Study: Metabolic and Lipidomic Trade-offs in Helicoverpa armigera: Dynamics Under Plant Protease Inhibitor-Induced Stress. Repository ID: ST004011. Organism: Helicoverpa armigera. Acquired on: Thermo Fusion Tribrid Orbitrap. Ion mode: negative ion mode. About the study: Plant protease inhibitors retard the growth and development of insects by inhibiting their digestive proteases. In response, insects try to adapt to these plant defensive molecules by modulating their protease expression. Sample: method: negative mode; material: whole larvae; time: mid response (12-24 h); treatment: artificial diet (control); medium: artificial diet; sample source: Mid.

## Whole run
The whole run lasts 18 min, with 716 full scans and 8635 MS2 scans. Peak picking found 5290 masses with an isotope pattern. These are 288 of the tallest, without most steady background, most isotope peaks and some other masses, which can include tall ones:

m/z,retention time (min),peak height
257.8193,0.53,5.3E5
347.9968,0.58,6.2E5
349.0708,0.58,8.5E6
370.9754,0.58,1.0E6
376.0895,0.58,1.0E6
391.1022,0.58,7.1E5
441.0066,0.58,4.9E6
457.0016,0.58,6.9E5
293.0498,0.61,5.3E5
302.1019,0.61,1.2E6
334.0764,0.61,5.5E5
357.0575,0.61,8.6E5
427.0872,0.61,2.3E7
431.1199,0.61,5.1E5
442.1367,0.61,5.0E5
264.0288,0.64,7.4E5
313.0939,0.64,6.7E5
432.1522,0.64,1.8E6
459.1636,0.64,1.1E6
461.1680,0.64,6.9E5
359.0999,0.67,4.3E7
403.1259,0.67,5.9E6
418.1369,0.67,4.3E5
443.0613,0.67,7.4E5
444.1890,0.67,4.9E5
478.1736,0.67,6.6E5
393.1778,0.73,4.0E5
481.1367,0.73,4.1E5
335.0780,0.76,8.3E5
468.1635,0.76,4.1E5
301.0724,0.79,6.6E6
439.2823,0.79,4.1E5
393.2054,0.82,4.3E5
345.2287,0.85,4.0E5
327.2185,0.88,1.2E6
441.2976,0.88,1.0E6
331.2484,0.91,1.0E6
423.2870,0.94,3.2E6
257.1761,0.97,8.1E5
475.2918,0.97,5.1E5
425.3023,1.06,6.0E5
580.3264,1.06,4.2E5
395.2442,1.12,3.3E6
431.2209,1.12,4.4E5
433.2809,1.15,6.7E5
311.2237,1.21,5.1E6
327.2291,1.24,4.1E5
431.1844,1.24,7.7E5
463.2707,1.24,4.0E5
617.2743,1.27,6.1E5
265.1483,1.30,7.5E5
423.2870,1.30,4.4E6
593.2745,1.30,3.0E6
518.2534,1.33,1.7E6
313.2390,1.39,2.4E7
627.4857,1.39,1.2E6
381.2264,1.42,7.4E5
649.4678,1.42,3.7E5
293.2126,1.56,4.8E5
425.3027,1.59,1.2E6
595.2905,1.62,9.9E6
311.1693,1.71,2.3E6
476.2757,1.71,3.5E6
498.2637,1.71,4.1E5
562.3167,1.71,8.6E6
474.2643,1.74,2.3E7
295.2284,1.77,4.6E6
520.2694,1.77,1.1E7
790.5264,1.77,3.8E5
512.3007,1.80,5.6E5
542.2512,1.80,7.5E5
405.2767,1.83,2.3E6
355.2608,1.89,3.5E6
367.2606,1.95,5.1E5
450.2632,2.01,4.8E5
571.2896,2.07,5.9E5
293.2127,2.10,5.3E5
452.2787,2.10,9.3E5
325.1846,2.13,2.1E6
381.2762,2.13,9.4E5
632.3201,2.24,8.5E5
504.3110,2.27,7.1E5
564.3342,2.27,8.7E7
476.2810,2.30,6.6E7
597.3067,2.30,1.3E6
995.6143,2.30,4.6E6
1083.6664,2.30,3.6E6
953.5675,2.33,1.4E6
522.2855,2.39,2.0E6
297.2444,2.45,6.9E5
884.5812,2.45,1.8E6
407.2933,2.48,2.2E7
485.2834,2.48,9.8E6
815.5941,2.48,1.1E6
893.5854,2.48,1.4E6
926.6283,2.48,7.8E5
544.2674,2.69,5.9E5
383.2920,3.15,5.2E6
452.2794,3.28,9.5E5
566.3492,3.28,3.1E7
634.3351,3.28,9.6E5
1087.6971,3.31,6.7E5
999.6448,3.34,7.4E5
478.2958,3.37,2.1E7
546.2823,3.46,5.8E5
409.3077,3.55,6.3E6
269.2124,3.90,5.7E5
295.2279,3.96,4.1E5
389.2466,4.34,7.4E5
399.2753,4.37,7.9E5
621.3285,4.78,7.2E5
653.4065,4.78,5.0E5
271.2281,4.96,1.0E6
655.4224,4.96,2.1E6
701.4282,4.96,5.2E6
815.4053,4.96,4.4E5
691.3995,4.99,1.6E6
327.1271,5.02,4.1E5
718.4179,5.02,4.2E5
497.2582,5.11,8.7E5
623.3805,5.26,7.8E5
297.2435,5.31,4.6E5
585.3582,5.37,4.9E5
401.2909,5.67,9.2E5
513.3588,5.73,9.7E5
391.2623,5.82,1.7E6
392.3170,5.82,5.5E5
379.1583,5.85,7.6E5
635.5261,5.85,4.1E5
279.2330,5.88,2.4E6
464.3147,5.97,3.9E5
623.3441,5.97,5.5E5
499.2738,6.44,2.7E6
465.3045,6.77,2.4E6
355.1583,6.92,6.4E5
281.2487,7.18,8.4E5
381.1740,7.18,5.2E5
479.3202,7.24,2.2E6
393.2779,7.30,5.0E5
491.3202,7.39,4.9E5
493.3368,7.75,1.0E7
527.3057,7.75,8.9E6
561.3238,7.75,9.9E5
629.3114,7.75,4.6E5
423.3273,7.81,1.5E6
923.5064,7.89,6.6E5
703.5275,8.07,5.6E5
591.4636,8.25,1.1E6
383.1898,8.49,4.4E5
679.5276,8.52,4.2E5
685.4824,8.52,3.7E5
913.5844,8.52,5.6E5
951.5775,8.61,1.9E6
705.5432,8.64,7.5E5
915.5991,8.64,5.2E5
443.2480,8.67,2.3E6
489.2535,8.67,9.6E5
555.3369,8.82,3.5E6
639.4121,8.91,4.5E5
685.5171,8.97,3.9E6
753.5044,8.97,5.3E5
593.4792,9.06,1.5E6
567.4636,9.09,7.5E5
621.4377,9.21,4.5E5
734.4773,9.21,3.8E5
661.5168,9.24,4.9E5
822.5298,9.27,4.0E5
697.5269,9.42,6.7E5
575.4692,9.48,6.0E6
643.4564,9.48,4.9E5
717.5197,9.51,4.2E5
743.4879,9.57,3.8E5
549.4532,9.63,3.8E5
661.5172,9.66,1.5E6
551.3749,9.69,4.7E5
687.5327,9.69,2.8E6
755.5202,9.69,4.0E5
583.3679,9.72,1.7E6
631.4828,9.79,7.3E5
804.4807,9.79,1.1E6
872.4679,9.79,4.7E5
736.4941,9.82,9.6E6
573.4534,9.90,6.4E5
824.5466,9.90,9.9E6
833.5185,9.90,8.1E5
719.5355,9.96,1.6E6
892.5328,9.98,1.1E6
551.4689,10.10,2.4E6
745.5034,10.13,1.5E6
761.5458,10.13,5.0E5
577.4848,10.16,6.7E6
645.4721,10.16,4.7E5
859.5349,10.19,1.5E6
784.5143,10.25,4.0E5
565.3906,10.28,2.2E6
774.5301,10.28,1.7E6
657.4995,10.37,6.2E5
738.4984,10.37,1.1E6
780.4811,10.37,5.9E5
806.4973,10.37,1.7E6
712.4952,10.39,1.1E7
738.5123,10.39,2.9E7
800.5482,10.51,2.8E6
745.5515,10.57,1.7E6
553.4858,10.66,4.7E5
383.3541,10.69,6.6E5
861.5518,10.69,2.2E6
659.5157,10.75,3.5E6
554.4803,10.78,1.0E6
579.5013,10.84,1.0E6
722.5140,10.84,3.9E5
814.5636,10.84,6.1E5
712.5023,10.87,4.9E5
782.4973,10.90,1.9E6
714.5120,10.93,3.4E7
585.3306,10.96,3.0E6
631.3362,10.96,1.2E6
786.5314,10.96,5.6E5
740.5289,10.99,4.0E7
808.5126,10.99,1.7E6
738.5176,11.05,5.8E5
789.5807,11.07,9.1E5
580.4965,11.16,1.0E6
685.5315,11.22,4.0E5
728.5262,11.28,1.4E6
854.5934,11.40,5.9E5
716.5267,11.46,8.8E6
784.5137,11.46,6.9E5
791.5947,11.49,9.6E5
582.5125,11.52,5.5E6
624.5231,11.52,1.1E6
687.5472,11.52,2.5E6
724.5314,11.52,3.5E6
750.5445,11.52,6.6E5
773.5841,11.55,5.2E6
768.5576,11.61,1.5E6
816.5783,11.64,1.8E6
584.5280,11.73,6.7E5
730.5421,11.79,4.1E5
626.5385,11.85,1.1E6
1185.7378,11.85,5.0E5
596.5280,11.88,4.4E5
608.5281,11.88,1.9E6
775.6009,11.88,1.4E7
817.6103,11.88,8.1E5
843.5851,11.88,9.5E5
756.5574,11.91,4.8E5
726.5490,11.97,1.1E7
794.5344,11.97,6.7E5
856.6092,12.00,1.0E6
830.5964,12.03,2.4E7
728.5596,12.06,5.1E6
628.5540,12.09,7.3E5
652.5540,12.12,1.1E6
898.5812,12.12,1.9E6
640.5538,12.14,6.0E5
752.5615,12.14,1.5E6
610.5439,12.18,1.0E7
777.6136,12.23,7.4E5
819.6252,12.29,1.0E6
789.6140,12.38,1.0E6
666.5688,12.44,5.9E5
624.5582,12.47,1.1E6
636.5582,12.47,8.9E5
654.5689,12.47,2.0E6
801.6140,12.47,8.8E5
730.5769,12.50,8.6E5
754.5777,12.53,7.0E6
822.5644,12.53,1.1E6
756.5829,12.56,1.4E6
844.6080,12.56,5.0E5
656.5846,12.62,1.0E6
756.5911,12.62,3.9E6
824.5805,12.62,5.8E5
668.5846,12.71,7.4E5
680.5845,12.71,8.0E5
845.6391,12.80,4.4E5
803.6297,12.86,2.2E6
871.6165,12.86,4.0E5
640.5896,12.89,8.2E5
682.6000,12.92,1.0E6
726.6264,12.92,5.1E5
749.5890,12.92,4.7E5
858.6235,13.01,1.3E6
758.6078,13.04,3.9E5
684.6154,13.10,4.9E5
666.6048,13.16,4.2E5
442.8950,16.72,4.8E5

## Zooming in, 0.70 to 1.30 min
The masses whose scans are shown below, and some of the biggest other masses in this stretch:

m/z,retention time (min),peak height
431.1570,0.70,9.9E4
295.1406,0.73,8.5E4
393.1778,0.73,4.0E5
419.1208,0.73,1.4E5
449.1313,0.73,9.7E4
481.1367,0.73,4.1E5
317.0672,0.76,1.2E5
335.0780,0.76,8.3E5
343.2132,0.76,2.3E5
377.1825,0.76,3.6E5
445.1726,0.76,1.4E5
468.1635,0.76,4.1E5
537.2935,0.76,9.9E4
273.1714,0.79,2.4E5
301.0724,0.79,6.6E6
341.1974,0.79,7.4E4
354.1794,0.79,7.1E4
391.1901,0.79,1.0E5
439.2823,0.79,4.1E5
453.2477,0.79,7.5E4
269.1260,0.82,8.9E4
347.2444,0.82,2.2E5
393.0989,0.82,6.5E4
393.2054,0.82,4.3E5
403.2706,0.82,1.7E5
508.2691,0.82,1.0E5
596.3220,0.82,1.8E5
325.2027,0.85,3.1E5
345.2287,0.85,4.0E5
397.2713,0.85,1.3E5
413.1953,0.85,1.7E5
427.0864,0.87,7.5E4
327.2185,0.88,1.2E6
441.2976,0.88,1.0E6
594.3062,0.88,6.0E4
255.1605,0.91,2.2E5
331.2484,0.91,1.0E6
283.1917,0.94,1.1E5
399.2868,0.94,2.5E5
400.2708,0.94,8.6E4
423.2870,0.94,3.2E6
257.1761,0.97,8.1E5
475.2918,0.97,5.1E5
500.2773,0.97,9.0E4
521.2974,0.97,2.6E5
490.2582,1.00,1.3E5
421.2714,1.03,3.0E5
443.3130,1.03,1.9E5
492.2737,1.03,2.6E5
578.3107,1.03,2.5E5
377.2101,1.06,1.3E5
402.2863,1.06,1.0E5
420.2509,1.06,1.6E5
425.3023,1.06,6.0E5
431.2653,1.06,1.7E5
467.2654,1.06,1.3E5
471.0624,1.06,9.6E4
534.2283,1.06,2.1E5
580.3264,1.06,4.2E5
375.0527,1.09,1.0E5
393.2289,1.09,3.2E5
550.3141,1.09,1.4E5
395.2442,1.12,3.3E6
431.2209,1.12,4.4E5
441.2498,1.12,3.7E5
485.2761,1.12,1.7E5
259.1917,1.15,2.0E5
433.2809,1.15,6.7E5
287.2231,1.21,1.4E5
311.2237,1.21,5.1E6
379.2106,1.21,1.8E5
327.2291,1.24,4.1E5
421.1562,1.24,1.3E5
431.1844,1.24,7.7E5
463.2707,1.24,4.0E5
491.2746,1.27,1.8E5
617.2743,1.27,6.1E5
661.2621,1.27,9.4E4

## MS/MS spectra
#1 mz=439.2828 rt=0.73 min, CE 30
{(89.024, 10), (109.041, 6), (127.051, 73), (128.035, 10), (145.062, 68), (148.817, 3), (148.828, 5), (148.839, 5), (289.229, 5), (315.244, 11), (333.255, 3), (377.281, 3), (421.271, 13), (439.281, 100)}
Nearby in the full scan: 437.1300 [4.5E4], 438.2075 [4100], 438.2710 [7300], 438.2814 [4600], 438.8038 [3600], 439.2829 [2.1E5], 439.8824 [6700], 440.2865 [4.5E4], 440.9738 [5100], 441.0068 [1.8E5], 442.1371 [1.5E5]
C23H39N2O6-; most likely C23H40N2O6 as [M-H]-. No structure assigned. (p = 0.97). Class: Carboxylic acids and derivatives.
Peak assignments: 439.281 C23H39N2O6- precursor | 421.271 C23H37N2O5- | 377.281 C22H37N2O3- | 333.255 C20H33N2O2- | 315.244 C20H31N2O- | 289.229 C18H29N2O- | 145.062 C5H9N2O3- | 128.035 C5H6NO3- | 127.051 C5H7N2O2- | 109.041 C5H5N2O- | 89.024 C3H5O3-

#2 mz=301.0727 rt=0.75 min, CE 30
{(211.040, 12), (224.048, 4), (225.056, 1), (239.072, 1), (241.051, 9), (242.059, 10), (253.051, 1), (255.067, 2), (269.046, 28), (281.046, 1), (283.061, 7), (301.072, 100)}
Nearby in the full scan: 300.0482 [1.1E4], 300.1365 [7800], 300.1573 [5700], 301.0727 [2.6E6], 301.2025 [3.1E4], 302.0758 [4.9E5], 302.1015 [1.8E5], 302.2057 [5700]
Ion formula C16H13O6-; adduct and structure open. (p = 1.00).
Peak assignments: 301.072 C16H13O6- precursor | 283.061 C16H11O5- | 269.046 C15H9O5- | 255.067 C15H11O4- | 242.059 C14H10O4-• | 241.051 C14H9O4- | 225.056 C14H9O3- | 224.048 C14H8O3-• | 211.040 C13H7O3-

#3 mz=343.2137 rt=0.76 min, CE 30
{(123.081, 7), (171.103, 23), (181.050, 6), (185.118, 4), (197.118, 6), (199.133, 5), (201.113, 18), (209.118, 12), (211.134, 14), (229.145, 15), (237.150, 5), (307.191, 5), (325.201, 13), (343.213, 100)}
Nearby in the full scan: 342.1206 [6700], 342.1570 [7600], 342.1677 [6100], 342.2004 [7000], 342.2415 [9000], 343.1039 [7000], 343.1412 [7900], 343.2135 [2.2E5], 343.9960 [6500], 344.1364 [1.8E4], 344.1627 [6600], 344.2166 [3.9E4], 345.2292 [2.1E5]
Ion formula C18H31O6-; adduct and structure open. (p = 1.00). Class: Fatty Acyls.
Peak assignments: 343.213 C18H31O6- precursor | 325.201 C18H29O5- | 307.191 C18H27O4- | 237.150 C14H21O3- | 229.145 C12H21O4- | 211.134 C12H19O3- | 209.118 C12H17O3- | 201.113 C10H17O4- | 199.133 C11H19O3- | 197.118 C11H17O3- | 185.118 C10H17O3- | 181.050 C9H9O4- | 171.103 C9H15O3- | 123.081 C8H11O-

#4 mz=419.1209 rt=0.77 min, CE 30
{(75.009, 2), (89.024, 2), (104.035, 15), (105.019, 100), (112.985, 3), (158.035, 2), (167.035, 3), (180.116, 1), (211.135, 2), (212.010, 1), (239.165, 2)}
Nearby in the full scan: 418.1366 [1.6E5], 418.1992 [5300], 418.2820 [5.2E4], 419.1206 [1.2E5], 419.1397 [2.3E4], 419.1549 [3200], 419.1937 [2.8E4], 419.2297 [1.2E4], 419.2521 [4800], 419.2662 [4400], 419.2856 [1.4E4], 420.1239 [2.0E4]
Ion formula C17H23O12-; adduct and structure open. Another ion of the same compound would help confirm this. (p = 0.96).
Peak assignments: 105.019 C3H5O4-

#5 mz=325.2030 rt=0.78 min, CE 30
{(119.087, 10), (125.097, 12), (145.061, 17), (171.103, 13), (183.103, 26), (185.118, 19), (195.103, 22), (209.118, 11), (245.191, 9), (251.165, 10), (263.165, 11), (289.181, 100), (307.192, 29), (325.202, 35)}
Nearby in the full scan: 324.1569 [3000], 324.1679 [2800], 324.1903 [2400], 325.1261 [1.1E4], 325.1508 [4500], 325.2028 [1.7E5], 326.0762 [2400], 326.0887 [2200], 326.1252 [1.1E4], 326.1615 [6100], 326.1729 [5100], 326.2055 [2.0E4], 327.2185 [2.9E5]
Ion formula C18H29O5-; adduct and structure open. (p = 1.00).
Peak assignments: 325.202 C18H29O5- precursor | 307.192 C18H27O4- | 289.181 C18H25O3- | 263.165 C16H23O3- | 251.165 C15H23O3- | 245.191 C17H25O- | 209.118 C12H17O3- | 195.103 C11H15O3- | 185.118 C10H17O3- | 183.103 C10H15O3- | 171.103 C9H15O3- | 125.097 C8H13O- | 119.087 C9H11-

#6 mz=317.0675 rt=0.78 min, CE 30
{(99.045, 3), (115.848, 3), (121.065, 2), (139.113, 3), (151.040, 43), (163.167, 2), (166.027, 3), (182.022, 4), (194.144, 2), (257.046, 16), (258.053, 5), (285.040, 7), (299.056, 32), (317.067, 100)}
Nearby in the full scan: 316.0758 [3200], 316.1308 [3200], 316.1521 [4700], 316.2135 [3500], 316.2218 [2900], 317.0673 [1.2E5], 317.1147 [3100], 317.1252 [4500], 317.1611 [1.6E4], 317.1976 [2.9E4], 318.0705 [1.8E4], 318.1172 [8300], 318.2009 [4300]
Ion formula C16H13O7-; adduct and structure open. (p = 1.00).
Peak assignments: 317.067 C16H13O7- precursor | 299.056 C16H11O6- | 285.040 C15H9O6- | 258.053 C14H10O5-• | 257.046 C14H9O5- | 182.022 C8H6O5-• | 151.040 C8H7O3- | 121.065 C8H9O- | 99.045 C5H7O2-

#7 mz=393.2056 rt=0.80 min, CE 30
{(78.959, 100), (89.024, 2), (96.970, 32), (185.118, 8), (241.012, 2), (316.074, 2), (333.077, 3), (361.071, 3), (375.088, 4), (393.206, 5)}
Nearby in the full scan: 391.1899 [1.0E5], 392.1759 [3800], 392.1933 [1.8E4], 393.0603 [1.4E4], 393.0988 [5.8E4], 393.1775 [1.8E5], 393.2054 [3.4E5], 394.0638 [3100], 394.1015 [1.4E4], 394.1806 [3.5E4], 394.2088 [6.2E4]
C18H34O7P-; most likely C18H35O7P as [M-H]-. No structure assigned. (p = 0.98).
Peak assignments: 393.206 C18H34O7P- precursor | 185.118 C10H17O3- | 96.970 H2O4P- | 78.959 O3P-

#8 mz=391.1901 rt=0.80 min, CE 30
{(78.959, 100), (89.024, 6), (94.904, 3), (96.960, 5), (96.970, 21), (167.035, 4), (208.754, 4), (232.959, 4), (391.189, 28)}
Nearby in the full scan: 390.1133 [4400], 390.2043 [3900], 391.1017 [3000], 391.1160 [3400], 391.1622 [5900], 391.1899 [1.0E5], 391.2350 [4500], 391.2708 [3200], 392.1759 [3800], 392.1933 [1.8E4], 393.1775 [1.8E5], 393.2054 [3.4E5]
Tentative composition C18H32O7P-. (p = 0.65).
Peak assignments: 391.189 C18H32O7P- precursor | 96.970 H2O4P- | 89.024 C3H5O3- | 78.959 O3P-

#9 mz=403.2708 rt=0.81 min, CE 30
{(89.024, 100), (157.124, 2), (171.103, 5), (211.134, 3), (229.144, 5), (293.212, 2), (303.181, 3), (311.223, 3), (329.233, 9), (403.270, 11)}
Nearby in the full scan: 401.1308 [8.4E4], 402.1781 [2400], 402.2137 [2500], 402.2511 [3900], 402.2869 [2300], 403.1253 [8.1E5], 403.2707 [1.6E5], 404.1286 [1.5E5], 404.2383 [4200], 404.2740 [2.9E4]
C21H39O7-; most likely C21H40O7 as [M-H]-. No structure assigned. (p = 0.98). Class: Fatty Acyls.
Ranked candidates for C21H40O7 [M-H]-: CCCCCC(OCC(O)CO)C1CC(O)C(CCCCCCCC(=O)O)O1, p=0.13 | CCCCCC1OC(C(O)CCCCCCCC(=O)O)CC1OCC(O)CO, p=0.07 | CCCCCC1OC(C(CCCCCCCC(=O)O)OCC(O)CO)CC1O, p=0.07 | CCCCCC(O)C1CC(OCC(O)CO)C(CCCCCCCC(=O)O)O1, p=0.07 | none of these, p=0.66
Peak assignments: 403.270 C21H39O7- precursor | 329.233 C18H33O5- | 229.144 C12H21O4- | 171.103 C9H15O3- | 89.024 C3H5O3-

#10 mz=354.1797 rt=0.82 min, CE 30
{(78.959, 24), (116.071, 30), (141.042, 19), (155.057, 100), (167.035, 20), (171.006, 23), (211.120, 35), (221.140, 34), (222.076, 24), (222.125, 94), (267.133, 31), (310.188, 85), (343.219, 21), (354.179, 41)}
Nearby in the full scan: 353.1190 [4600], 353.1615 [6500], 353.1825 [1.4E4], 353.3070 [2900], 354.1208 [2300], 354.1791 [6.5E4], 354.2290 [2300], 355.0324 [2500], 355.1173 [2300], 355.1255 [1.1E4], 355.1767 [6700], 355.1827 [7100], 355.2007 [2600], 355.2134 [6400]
Neutral losses: CO2 to 310.188. No formula scored well. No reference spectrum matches.

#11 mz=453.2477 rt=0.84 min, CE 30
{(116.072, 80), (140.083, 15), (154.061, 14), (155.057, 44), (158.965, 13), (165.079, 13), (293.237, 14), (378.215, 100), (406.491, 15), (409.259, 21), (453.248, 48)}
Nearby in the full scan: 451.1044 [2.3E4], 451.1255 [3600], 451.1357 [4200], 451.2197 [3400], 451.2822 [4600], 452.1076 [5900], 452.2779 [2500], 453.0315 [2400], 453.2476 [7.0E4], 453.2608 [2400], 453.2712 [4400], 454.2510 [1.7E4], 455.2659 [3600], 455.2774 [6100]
Tentative composition C22H38NaO8-. Another ion of the same compound would help confirm this. Some main peaks are unassigned, so the spectrum may be mixed.

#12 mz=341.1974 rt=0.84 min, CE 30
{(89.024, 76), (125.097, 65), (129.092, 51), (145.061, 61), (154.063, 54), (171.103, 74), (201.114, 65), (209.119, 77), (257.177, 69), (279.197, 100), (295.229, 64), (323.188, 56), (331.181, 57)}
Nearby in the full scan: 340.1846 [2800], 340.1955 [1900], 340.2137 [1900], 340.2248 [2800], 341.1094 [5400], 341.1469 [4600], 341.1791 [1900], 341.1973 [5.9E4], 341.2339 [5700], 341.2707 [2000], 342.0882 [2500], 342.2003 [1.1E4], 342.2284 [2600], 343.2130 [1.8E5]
Ion formula C18H29O6-; adduct and structure open. (p = 0.95).
Peak assignments: 279.197 C17H27O3- | 257.177 C14H25O4- | 209.119 C12H17O3- | 201.114 C10H17O4- | 171.103 C9H15O3- | 129.092 C7H13O2- | 125.097 C8H13O- | 89.024 C3H5O3-

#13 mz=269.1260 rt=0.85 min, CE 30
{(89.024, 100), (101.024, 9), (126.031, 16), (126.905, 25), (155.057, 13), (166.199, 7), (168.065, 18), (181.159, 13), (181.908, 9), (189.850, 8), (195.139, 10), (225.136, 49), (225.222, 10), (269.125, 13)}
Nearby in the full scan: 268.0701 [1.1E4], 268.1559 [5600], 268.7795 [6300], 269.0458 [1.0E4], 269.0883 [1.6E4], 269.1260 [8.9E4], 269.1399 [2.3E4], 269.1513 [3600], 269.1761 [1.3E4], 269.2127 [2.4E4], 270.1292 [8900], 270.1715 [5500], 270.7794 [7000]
Tentative composition C11H17N4O4-. (p = 0.76) The spectrum may be mixed.
Ranked candidates for C11H18N4O4 [M-H]-: Morinidazole (R enantiomer), Cc1ncc([N+](=O)[O-])n1CC(O)CN1CCOCC1, p=0.19 | none of these, p=0.81
Peak assignments: 269.125 C11H17N4O4- precursor | 225.136 C10H17N4O2- | 168.065 C6H8N4O2-• | 155.057 C5H7N4O2- | 126.031 C4H4N3O2- | 101.024 C4H5O3- | 89.024 C3H5O3-

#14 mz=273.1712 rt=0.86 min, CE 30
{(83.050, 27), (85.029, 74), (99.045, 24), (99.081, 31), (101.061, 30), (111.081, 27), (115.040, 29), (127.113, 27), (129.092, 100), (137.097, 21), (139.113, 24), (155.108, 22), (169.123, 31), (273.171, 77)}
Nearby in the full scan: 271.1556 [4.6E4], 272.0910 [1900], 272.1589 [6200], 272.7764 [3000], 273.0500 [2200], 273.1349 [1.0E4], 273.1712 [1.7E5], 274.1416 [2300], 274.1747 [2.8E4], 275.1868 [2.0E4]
C14H25O5-; most likely C14H26O5 as [M-H]-. No structure assigned. (p = 0.98).
Ranked candidates for C14H26O5 [M-H]-: CCCCCC(O)C1CC(O)C(CCCC(=O)O)O1, p=0.21 | CCCCCC1OC1CC(O)C(O)CCCC(=O)O (in silico), p=0.03 | none of these, p=0.76
Peak assignments: 273.171 C14H25O5- precursor | 169.123 C10H17O2- | 155.108 C9H15O2- | 139.113 C9H15O- | 137.097 C9H13O- | 129.092 C7H13O2- | 127.113 C8H15O- | 115.040 C5H7O3- | 111.081 C7H11O- | 101.061 C5H9O2- | 99.081 C6H11O- | 99.045 C5H7O2- | 85.029 C4H5O2- | 83.050 C5H7O-

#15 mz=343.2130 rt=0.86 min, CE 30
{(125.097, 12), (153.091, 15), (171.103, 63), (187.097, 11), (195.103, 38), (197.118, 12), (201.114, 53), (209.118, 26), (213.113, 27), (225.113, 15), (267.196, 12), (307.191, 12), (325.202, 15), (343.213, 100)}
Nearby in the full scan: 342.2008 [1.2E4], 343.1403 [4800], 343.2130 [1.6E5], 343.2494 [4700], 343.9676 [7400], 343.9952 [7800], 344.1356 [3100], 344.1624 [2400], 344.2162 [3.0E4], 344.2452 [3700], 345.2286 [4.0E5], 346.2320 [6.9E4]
Ion formula C18H31O6-; adduct and structure open. (p = 1.00). Class: Fatty Acyls.
Peak assignments: 343.213 C18H31O6- precursor | 325.202 C18H29O5- | 307.191 C18H27O4- | 267.196 C16H27O3- | 225.113 C12H17O4- | 213.113 C11H17O4- | 209.118 C12H17O3- | 201.114 C10H17O4- | 197.118 C11H17O3- | 195.103 C11H15O3- | 187.097 C9H15O4- | 171.103 C9H15O3- | 153.091 C9H13O2- | 125.097 C8H13O-

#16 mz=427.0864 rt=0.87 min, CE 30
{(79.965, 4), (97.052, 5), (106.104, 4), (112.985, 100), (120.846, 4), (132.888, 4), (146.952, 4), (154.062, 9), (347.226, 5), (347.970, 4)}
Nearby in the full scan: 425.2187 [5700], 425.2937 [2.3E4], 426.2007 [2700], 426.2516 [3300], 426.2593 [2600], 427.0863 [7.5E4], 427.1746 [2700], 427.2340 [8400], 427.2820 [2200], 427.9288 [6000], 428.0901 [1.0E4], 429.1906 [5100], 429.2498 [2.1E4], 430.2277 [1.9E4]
Ion formula C16H20NaO12-; adduct and structure open. Another ion of the same compound would help confirm this. (p = 0.93).
Peak assignments: 112.985 C2H2NaO4-

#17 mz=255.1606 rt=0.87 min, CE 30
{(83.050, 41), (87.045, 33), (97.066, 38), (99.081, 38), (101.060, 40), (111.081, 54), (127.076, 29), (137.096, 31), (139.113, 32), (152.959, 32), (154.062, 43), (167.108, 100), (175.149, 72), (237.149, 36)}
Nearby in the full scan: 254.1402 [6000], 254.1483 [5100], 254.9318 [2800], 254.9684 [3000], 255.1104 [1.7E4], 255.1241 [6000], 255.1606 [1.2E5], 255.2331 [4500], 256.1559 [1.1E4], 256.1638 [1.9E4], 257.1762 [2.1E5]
C14H23O4-; most likely C14H24O4 as [M-H]-. No structure assigned. (p = 0.97).
Ranked candidates for C14H24O4 [M-H]-: 2-ethyl-3-hydroxy-9-methyl-8-oxoundec-5-enoic acid, CCC(C)C(=O)CC=CCC(O)C(CC)C(=O)O, p=0.13 | CCCCCC(O)C=CC1CCC(O)C1C(=O)O, p=0.08 | none of these, p=0.79
Peak assignments: 237.149 C14H21O3- | 175.149 C13H19- | 167.108 C10H15O2- | 139.113 C9H15O- | 137.096 C9H13O- | 127.076 C7H11O2- | 111.081 C7H11O- | 101.060 C5H9O2- | 99.081 C6H11O- | 97.066 C6H9O- | 87.045 C4H7O2- | 83.050 C5H7O-

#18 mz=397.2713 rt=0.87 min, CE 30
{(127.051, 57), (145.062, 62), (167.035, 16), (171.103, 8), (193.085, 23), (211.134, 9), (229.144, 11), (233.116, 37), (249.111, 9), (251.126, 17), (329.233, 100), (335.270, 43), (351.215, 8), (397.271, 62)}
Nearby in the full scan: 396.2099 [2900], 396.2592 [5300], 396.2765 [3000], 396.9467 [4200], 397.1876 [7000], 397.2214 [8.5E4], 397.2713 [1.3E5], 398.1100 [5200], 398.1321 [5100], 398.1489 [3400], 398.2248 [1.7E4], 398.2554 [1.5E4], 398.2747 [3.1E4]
C21H37N2O5-; most likely C21H38N2O5 as [M-H]-. No structure assigned. (p = 0.91). Class: Carboxylic acids and derivatives.
Ranked candidates for C21H38N2O5 [M-H]-: CCCCCCCCC(=O)CCCCCCC(=O)NC(CCC(N)=O)C(=O)O (in silico), p=0.04 | CCCCCCCC(=O)CCCCCCCC(=O)NC(CCC(N)=O)C(=O)O (in silico), p=0.03 | CCCCCCC(=O)CCCCCCCCC(=O)NC(CCC(N)=O)C(=O)O (in silico), p=0.03 | CCCCCC(=O)CCCCCCCCCC(=O)NC(CCC(N)=O)C(=O)O (in silico), p=0.03 | none of these, p=0.87
Peak assignments: 397.271 C21H37N2O5- precursor | 335.270 C20H35N2O2- | 329.233 C18H33O5- | 229.144 C12H21O4- | 211.134 C12H19O3- | 171.103 C9H15O3- | 167.035 C8H7O4- | 145.062 C5H9N2O3- | 127.051 C5H7N2O2-

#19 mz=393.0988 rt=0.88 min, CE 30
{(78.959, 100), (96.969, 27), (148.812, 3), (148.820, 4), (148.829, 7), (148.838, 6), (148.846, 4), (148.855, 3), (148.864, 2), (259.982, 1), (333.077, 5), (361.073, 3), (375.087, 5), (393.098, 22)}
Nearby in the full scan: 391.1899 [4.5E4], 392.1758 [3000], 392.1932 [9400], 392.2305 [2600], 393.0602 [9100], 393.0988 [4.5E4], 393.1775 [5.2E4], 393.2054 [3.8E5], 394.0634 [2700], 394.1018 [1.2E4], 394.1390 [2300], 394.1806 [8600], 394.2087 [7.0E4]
Tentative formulas, best first: C14H23N2O7P2-, score 0.15. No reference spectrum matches. The spectrum may be mixed.

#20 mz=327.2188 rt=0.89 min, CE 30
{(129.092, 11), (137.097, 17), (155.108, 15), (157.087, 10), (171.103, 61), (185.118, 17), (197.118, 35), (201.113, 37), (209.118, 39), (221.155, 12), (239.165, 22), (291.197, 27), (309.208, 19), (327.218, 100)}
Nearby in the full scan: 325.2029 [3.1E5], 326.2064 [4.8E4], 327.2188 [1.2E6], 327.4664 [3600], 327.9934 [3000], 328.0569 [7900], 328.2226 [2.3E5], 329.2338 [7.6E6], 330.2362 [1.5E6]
Ion formula C18H31O5-; adduct and structure open. (p = 1.00).
Peak assignments: 327.218 C18H31O5- precursor | 309.208 C18H29O4- | 291.197 C18H27O3- | 239.165 C14H23O3- | 221.155 C14H21O2- | 209.118 C12H17O3- | 201.113 C10H17O4- | 197.118 C11H17O3- | 185.118 C10H17O3- | 171.103 C9H15O3- | 157.087 C8H13O3- | 155.108 C9H15O2- | 137.097 C9H13O- | 129.092 C7H13O2-

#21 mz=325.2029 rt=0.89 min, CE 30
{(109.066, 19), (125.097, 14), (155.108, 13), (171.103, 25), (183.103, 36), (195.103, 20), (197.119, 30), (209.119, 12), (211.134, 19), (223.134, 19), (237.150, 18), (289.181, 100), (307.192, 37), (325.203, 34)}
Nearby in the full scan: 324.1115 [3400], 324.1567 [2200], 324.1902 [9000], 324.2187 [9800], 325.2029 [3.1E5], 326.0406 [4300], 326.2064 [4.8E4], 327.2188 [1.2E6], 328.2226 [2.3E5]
Ion formula C18H29O5-; adduct and structure open. (p = 1.00).
Peak assignments: 325.203 C18H29O5- precursor | 307.192 C18H27O4- | 289.181 C18H25O3- | 237.150 C14H21O3- | 223.134 C13H19O3- | 211.134 C12H19O3- | 209.119 C12H17O3- | 197.119 C11H17O3- | 195.103 C11H15O3- | 183.103 C10H15O3- | 171.103 C9H15O3- | 155.108 C9H15O2- | 125.097 C8H13O- | 109.066 C7H9O-

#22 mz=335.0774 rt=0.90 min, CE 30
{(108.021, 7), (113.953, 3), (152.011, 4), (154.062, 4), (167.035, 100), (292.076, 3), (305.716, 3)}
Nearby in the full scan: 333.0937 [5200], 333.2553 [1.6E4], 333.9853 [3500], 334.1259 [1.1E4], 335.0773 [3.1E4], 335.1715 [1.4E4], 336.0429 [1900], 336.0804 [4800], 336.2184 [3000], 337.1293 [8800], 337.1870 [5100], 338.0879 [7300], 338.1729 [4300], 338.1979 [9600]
Ion formula C16H15O8-; adduct and structure open. (p = 0.98). Class: Benzene and substituted derivatives.
Peak assignments: 167.035 C8H7O4-

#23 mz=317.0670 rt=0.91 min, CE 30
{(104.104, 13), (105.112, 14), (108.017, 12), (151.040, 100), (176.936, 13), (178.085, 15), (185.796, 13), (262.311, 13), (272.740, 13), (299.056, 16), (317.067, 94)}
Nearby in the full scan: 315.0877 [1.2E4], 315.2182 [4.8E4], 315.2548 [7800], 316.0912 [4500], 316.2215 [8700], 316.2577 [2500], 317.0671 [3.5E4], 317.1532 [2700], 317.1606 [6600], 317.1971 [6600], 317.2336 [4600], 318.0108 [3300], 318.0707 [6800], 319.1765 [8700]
Ion formula C16H13O7-; adduct and structure open. (p = 0.90).
Ranked candidates for C16H14O7 [M-H]-: methyl 3,4-dihydroxy-5-(4-methoxycarbonylphenoxy)benzoate, COC(=O)c1ccc(Oc2cc(C(=O)OC)cc(O)c2O)cc1, p=0.10 | CCC1(OC(=O)c2ccccc2)C(=O)OCC2=C1C(O)OC2=O, p=0.04 | methyl 3,4-dihydroxy-2-(4-methoxycarbonylphenoxy)benzoate, COC(=O)c1ccc(Oc2c(C(=O)OC)ccc(O)c2O)cc1, p=0.04 | none of these, p=0.82
Peak assignments: 317.067 C16H13O7- precursor | 299.056 C16H11O6- | 151.040 C8H7O3-

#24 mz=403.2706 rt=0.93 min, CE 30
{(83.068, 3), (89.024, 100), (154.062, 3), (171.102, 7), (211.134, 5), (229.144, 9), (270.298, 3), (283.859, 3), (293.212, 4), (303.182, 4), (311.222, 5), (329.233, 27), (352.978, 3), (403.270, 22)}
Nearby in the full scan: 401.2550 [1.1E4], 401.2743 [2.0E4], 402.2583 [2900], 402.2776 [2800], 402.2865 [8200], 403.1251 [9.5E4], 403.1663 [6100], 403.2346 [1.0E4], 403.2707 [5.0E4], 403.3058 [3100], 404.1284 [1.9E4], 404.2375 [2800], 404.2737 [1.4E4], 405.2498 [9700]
Ion formula C21H39O7-; adduct and structure open. (p = 1.00). Class: Fatty Acyls.
Peak assignments: 403.270 C21H39O7- precursor | 329.233 C18H33O5- | 311.222 C18H31O4- | 303.182 C15H27O6- | 293.212 C18H29O3- | 229.144 C12H21O4- | 211.134 C12H19O3- | 171.102 C9H15O3- | 89.024 C3H5O3-

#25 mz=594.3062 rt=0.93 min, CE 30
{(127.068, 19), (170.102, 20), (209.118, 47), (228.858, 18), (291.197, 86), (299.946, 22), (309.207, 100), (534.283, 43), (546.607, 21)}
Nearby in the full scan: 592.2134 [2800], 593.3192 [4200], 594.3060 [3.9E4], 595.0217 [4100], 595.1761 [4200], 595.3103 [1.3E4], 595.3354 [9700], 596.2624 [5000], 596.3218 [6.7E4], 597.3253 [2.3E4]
Tentative composition C27H49NO11P-. Another ion of the same compound would help confirm this. (p = 0.76).
Peak assignments: 534.283 C25H45NO9P- | 309.207 C18H29O4- | 291.197 C18H27O3- | 209.118 C12H17O3-

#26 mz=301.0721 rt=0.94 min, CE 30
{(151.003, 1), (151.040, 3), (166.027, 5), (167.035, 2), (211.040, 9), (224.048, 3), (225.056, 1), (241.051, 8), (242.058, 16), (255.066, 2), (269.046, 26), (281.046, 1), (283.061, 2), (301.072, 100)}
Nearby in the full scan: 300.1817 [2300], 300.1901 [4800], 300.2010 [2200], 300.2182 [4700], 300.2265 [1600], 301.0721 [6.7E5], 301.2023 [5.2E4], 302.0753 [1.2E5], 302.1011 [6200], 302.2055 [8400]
Ion formula C16H13O6-; adduct and structure open. (p = 1.00).
Peak assignments: 301.072 C16H13O6- precursor | 283.061 C16H11O5- | 269.046 C15H9O5- | 255.066 C15H11O4- | 242.058 C14H10O4-• | 241.051 C14H9O4- | 225.056 C14H9O3- | 224.048 C14H8O3-• | 211.040 C13H7O3- | 167.035 C8H7O4- | 166.027 C8H6O4-• | 151.040 C8H7O3-

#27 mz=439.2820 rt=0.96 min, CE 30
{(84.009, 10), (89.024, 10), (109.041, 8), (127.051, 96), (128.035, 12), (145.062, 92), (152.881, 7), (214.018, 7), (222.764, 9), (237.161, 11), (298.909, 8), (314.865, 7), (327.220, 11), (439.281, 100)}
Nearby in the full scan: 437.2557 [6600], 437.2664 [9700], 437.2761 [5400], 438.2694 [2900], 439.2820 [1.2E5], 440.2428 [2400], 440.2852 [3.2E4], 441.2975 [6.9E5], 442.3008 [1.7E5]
C23H39N2O6-; most likely C23H40N2O6 as [M-H]-. No structure assigned. (p = 0.96). Class: Carboxylic acids and derivatives.
Peak assignments: 439.281 C23H39N2O6- precursor | 327.220 C18H31O5- | 237.161 C13H21N2O2- | 145.062 C5H9N2O3- | 128.035 C5H6NO3- | 127.051 C5H7N2O2- | 109.041 C5H5N2O- | 89.024 C3H5O3- | 84.009 C3H2NO2-

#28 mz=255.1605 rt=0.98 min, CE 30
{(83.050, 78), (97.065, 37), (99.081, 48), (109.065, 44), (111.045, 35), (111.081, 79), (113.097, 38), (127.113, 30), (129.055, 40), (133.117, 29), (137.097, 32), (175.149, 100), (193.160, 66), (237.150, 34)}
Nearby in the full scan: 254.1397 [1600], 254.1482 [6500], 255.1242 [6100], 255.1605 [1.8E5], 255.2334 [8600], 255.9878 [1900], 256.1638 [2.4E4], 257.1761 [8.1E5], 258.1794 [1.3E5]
C14H23O4-; most likely C14H24O4 as [M-H]-. No structure assigned. (p = 0.94).
Peak assignments: 237.150 C14H21O3- | 193.160 C13H21O- | 175.149 C13H19- | 137.097 C9H13O- | 129.055 C6H9O3- | 127.113 C8H15O- | 113.097 C7H13O- | 111.081 C7H11O- | 111.045 C6H7O2- | 109.065 C7H9O- | 99.081 C6H11O- | 97.065 C6H9O- | 83.050 C5H7O-

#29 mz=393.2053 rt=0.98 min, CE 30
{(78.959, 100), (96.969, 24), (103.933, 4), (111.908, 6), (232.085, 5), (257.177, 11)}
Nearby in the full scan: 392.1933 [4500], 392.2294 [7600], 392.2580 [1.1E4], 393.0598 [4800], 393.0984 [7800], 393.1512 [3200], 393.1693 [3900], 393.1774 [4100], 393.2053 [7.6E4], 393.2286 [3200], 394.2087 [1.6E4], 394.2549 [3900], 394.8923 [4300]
C18H34O7P-; most likely C18H35O7P as [M-H]-. No structure assigned. (p = 0.95).
Peak assignments: 257.177 C14H25O4- | 96.969 H2O4P- | 78.959 O3P-

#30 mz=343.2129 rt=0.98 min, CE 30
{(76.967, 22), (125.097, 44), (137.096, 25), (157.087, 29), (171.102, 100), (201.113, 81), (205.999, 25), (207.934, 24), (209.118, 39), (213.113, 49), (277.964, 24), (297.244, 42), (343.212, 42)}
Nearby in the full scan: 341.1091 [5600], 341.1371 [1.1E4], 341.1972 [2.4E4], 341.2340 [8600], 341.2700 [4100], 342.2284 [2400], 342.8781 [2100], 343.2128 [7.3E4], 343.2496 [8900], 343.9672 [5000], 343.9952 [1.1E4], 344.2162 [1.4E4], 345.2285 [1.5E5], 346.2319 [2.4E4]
Ion formula C18H31O6-; adduct and structure open. (p = 1.00). Class: Fatty Acyls.
Peak assignments: 343.212 C18H31O6- precursor | 213.113 C11H17O4- | 209.118 C12H17O3- | 201.113 C10H17O4- | 171.102 C9H15O3- | 157.087 C8H13O3- | 137.096 C9H13O- | 125.097 C8H13O-

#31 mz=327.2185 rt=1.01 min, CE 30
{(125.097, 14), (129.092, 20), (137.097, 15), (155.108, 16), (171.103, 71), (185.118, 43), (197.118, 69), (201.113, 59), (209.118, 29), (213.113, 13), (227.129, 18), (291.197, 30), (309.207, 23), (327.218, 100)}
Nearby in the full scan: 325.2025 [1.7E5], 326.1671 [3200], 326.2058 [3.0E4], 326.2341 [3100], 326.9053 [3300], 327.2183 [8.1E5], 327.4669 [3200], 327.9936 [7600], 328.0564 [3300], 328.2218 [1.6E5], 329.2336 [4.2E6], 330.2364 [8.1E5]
C18H31O5-; most likely C18H32O5 as [M-H]-. No structure assigned. (p = 0.99).
Peak assignments: 327.218 C18H31O5- precursor | 309.207 C18H29O4- | 291.197 C18H27O3- | 227.129 C12H19O4- | 213.113 C11H17O4- | 209.118 C12H17O3- | 201.113 C10H17O4- | 197.118 C11H17O3- | 185.118 C10H17O3- | 171.103 C9H15O3- | 155.108 C9H15O2- | 137.097 C9H13O- | 129.092 C7H13O2- | 125.097 C8H13O-

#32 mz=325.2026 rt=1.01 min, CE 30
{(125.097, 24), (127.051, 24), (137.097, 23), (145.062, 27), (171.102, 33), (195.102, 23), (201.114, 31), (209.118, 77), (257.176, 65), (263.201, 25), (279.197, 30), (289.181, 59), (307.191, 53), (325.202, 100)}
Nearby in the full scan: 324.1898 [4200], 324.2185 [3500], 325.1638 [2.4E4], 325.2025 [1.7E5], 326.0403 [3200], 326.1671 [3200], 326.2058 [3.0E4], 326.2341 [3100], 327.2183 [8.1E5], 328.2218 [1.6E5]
Ion formula C18H29O5-; adduct and structure open. (p = 1.00).
Peak assignments: 325.202 C18H29O5- precursor | 307.191 C18H27O4- | 289.181 C18H25O3- | 279.197 C17H27O3- | 263.201 C17H27O2- | 257.176 C14H25O4- | 209.118 C12H17O3- | 201.114 C10H17O4- | 195.102 C11H15O3- | 171.102 C9H15O3- | 137.097 C9H13O- | 125.097 C8H13O-

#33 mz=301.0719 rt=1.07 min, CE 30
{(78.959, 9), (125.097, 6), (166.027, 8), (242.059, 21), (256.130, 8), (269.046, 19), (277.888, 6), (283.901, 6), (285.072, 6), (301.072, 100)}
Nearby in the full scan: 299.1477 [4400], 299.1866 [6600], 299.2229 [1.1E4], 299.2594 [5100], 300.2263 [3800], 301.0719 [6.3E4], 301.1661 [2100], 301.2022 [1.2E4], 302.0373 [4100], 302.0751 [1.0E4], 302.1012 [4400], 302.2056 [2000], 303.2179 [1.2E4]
Ion formula C16H13O6-; adduct and structure open. (p = 0.98).
Peak assignments: 301.072 C16H13O6- precursor | 269.046 C15H9O5- | 242.059 C14H10O4-• | 166.027 C8H6O4-•

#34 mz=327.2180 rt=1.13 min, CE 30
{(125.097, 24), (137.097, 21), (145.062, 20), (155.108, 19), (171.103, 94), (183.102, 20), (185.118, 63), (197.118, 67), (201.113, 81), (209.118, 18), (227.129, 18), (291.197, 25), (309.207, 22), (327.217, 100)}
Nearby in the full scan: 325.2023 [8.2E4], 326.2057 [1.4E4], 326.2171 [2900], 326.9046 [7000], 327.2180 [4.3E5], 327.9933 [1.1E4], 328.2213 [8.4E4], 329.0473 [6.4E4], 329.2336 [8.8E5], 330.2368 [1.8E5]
C18H31O5-; most likely C18H32O5 as [M-H]-. No structure assigned. (p = 0.97).
Peak assignments: 327.217 C18H31O5- precursor | 309.207 C18H29O4- | 291.197 C18H27O3- | 227.129 C12H19O4- | 209.118 C12H17O3- | 201.113 C10H17O4- | 197.118 C11H17O3- | 185.118 C10H17O3- | 183.102 C10H15O3- | 171.103 C9H15O3- | 155.108 C9H15O2- | 137.097 C9H13O- | 125.097 C8H13O-

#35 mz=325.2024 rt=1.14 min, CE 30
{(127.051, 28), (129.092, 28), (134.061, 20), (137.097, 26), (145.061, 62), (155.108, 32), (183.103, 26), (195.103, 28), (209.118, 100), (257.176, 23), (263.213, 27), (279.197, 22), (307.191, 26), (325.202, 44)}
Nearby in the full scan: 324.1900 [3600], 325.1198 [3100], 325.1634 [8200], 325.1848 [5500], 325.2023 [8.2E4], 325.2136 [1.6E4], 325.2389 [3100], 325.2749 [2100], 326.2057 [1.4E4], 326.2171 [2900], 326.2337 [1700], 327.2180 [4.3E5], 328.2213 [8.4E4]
Ion formula C18H29O5-; adduct and structure open. (p = 1.00).
Peak assignments: 325.202 C18H29O5- precursor | 307.191 C18H27O4- | 279.197 C17H27O3- | 257.176 C14H25O4- | 209.118 C12H17O3- | 195.103 C11H15O3- | 183.103 C10H15O3- | 155.108 C9H15O2- | 137.097 C9H13O- | 129.092 C7H13O2-

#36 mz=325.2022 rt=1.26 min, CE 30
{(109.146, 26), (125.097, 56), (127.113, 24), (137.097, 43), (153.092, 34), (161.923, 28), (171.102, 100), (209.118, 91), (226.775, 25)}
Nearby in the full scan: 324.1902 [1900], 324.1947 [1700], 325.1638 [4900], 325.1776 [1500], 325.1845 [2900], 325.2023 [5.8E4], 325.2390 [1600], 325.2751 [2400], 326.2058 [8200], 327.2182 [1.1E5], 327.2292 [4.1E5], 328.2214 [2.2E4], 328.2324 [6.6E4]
Ion formula C18H29O5-; adduct and structure open. (p = 1.00).
Peak assignments: 209.118 C12H17O3- | 171.102 C9H15O3- | 153.092 C9H13O2- | 137.097 C9H13O- | 127.113 C8H15O- | 125.097 C8H13O-

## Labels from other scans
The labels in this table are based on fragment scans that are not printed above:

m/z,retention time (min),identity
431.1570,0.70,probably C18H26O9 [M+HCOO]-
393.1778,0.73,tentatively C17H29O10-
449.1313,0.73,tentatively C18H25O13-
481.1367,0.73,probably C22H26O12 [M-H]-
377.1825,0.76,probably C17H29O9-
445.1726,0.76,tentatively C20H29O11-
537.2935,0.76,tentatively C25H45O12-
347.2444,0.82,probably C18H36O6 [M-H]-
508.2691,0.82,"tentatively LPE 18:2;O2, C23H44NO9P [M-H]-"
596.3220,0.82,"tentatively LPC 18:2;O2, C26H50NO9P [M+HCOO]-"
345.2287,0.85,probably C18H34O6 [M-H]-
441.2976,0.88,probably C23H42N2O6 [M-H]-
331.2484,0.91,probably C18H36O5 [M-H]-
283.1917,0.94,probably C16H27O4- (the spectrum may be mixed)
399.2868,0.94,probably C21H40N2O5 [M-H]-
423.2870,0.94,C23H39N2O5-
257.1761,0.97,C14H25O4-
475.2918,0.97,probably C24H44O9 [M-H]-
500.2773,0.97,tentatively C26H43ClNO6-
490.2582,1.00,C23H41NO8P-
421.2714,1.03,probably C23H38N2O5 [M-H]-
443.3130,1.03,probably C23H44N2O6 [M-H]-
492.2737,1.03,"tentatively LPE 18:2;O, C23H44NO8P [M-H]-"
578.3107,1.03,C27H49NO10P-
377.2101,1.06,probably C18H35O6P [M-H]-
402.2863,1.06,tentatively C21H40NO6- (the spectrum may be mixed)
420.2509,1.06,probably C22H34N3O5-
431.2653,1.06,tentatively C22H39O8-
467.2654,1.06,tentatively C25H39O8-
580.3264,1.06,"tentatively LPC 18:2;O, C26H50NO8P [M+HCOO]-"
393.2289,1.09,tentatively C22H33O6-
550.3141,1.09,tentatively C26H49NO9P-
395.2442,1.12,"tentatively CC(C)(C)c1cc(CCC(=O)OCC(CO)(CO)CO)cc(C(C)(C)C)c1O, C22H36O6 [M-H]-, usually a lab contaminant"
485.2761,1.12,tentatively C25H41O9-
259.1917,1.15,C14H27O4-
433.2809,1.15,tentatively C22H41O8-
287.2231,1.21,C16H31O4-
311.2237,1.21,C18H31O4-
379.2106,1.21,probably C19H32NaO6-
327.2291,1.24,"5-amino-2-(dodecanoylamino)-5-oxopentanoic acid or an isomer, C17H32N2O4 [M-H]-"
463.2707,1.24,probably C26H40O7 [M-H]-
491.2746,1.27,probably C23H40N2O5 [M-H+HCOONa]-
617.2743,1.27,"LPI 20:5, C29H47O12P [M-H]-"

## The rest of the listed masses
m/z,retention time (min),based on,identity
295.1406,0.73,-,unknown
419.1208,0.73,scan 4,probably C17H23O12-
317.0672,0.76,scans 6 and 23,C16H13O7-
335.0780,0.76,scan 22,C16H15O8-
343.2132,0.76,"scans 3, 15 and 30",C18H31O6-
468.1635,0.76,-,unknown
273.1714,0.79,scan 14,probably C14H26O5 [M-H]-
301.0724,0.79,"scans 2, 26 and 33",C16H13O6-
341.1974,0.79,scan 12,C18H29O6-
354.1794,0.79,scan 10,unknown
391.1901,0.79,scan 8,tentatively C18H32O7P-
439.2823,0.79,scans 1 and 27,probably C23H40N2O6 [M-H]-
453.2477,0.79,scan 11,tentatively C22H38NaO8- (the spectrum may be mixed)
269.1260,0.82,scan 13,tentatively C11H17N4O4- (the spectrum may be mixed)
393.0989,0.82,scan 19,unknown
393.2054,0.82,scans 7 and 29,probably C18H35O7P [M-H]-
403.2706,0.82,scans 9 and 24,probably C21H40O7 [M-H]-
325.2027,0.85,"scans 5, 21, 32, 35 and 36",C18H29O5-
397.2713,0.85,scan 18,probably C21H38N2O5 [M-H]-
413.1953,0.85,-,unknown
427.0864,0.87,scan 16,probably C16H20NaO12-
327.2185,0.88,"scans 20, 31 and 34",probably C18H32O5 [M-H]-
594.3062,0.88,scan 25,tentatively C27H49NO11P-
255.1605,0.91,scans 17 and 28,probably C14H24O4 [M-H]-
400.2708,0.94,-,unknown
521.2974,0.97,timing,probably [M+HCOO]- of the molecule that gives 475.2918 (C24H44O9)
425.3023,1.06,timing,probably [M-H-H2O]- of the molecule that gives 443.3130 (C23H44N2O6)
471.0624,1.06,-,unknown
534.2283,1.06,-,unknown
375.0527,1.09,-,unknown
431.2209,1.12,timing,"probably [M+Cl]- of the molecule that gives 395.2442 (C22H36O6), usually a lab contaminant"
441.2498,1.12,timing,"probably [M+HCOO]- of the molecule that gives 395.2442 (C22H36O6), usually a lab contaminant"
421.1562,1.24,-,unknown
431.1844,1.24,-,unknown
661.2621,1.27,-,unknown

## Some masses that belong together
- At 0.97 min, 2 masses probably come from one molecule, C24H44O9: 475.2918 [M-H]- and 521.2974 [M+HCOO]-.
- At 1.03 min, 2 masses probably come from one molecule, C23H44N2O6: 443.3130 [M-H]- and 425.3023 [M-H-H2O]-.
- At 1.12 min, 3 masses probably come from one molecule, tentatively CC(C)(C)c1cc(CCC(=O)OCC(CO)(CO)CO)cc(C(C)(C)C)c1O (C22H36O6), usually a lab contaminant: 395.2442 [M-H]-, 441.2498 [M+HCOO]- and 431.2209 [M+Cl]-.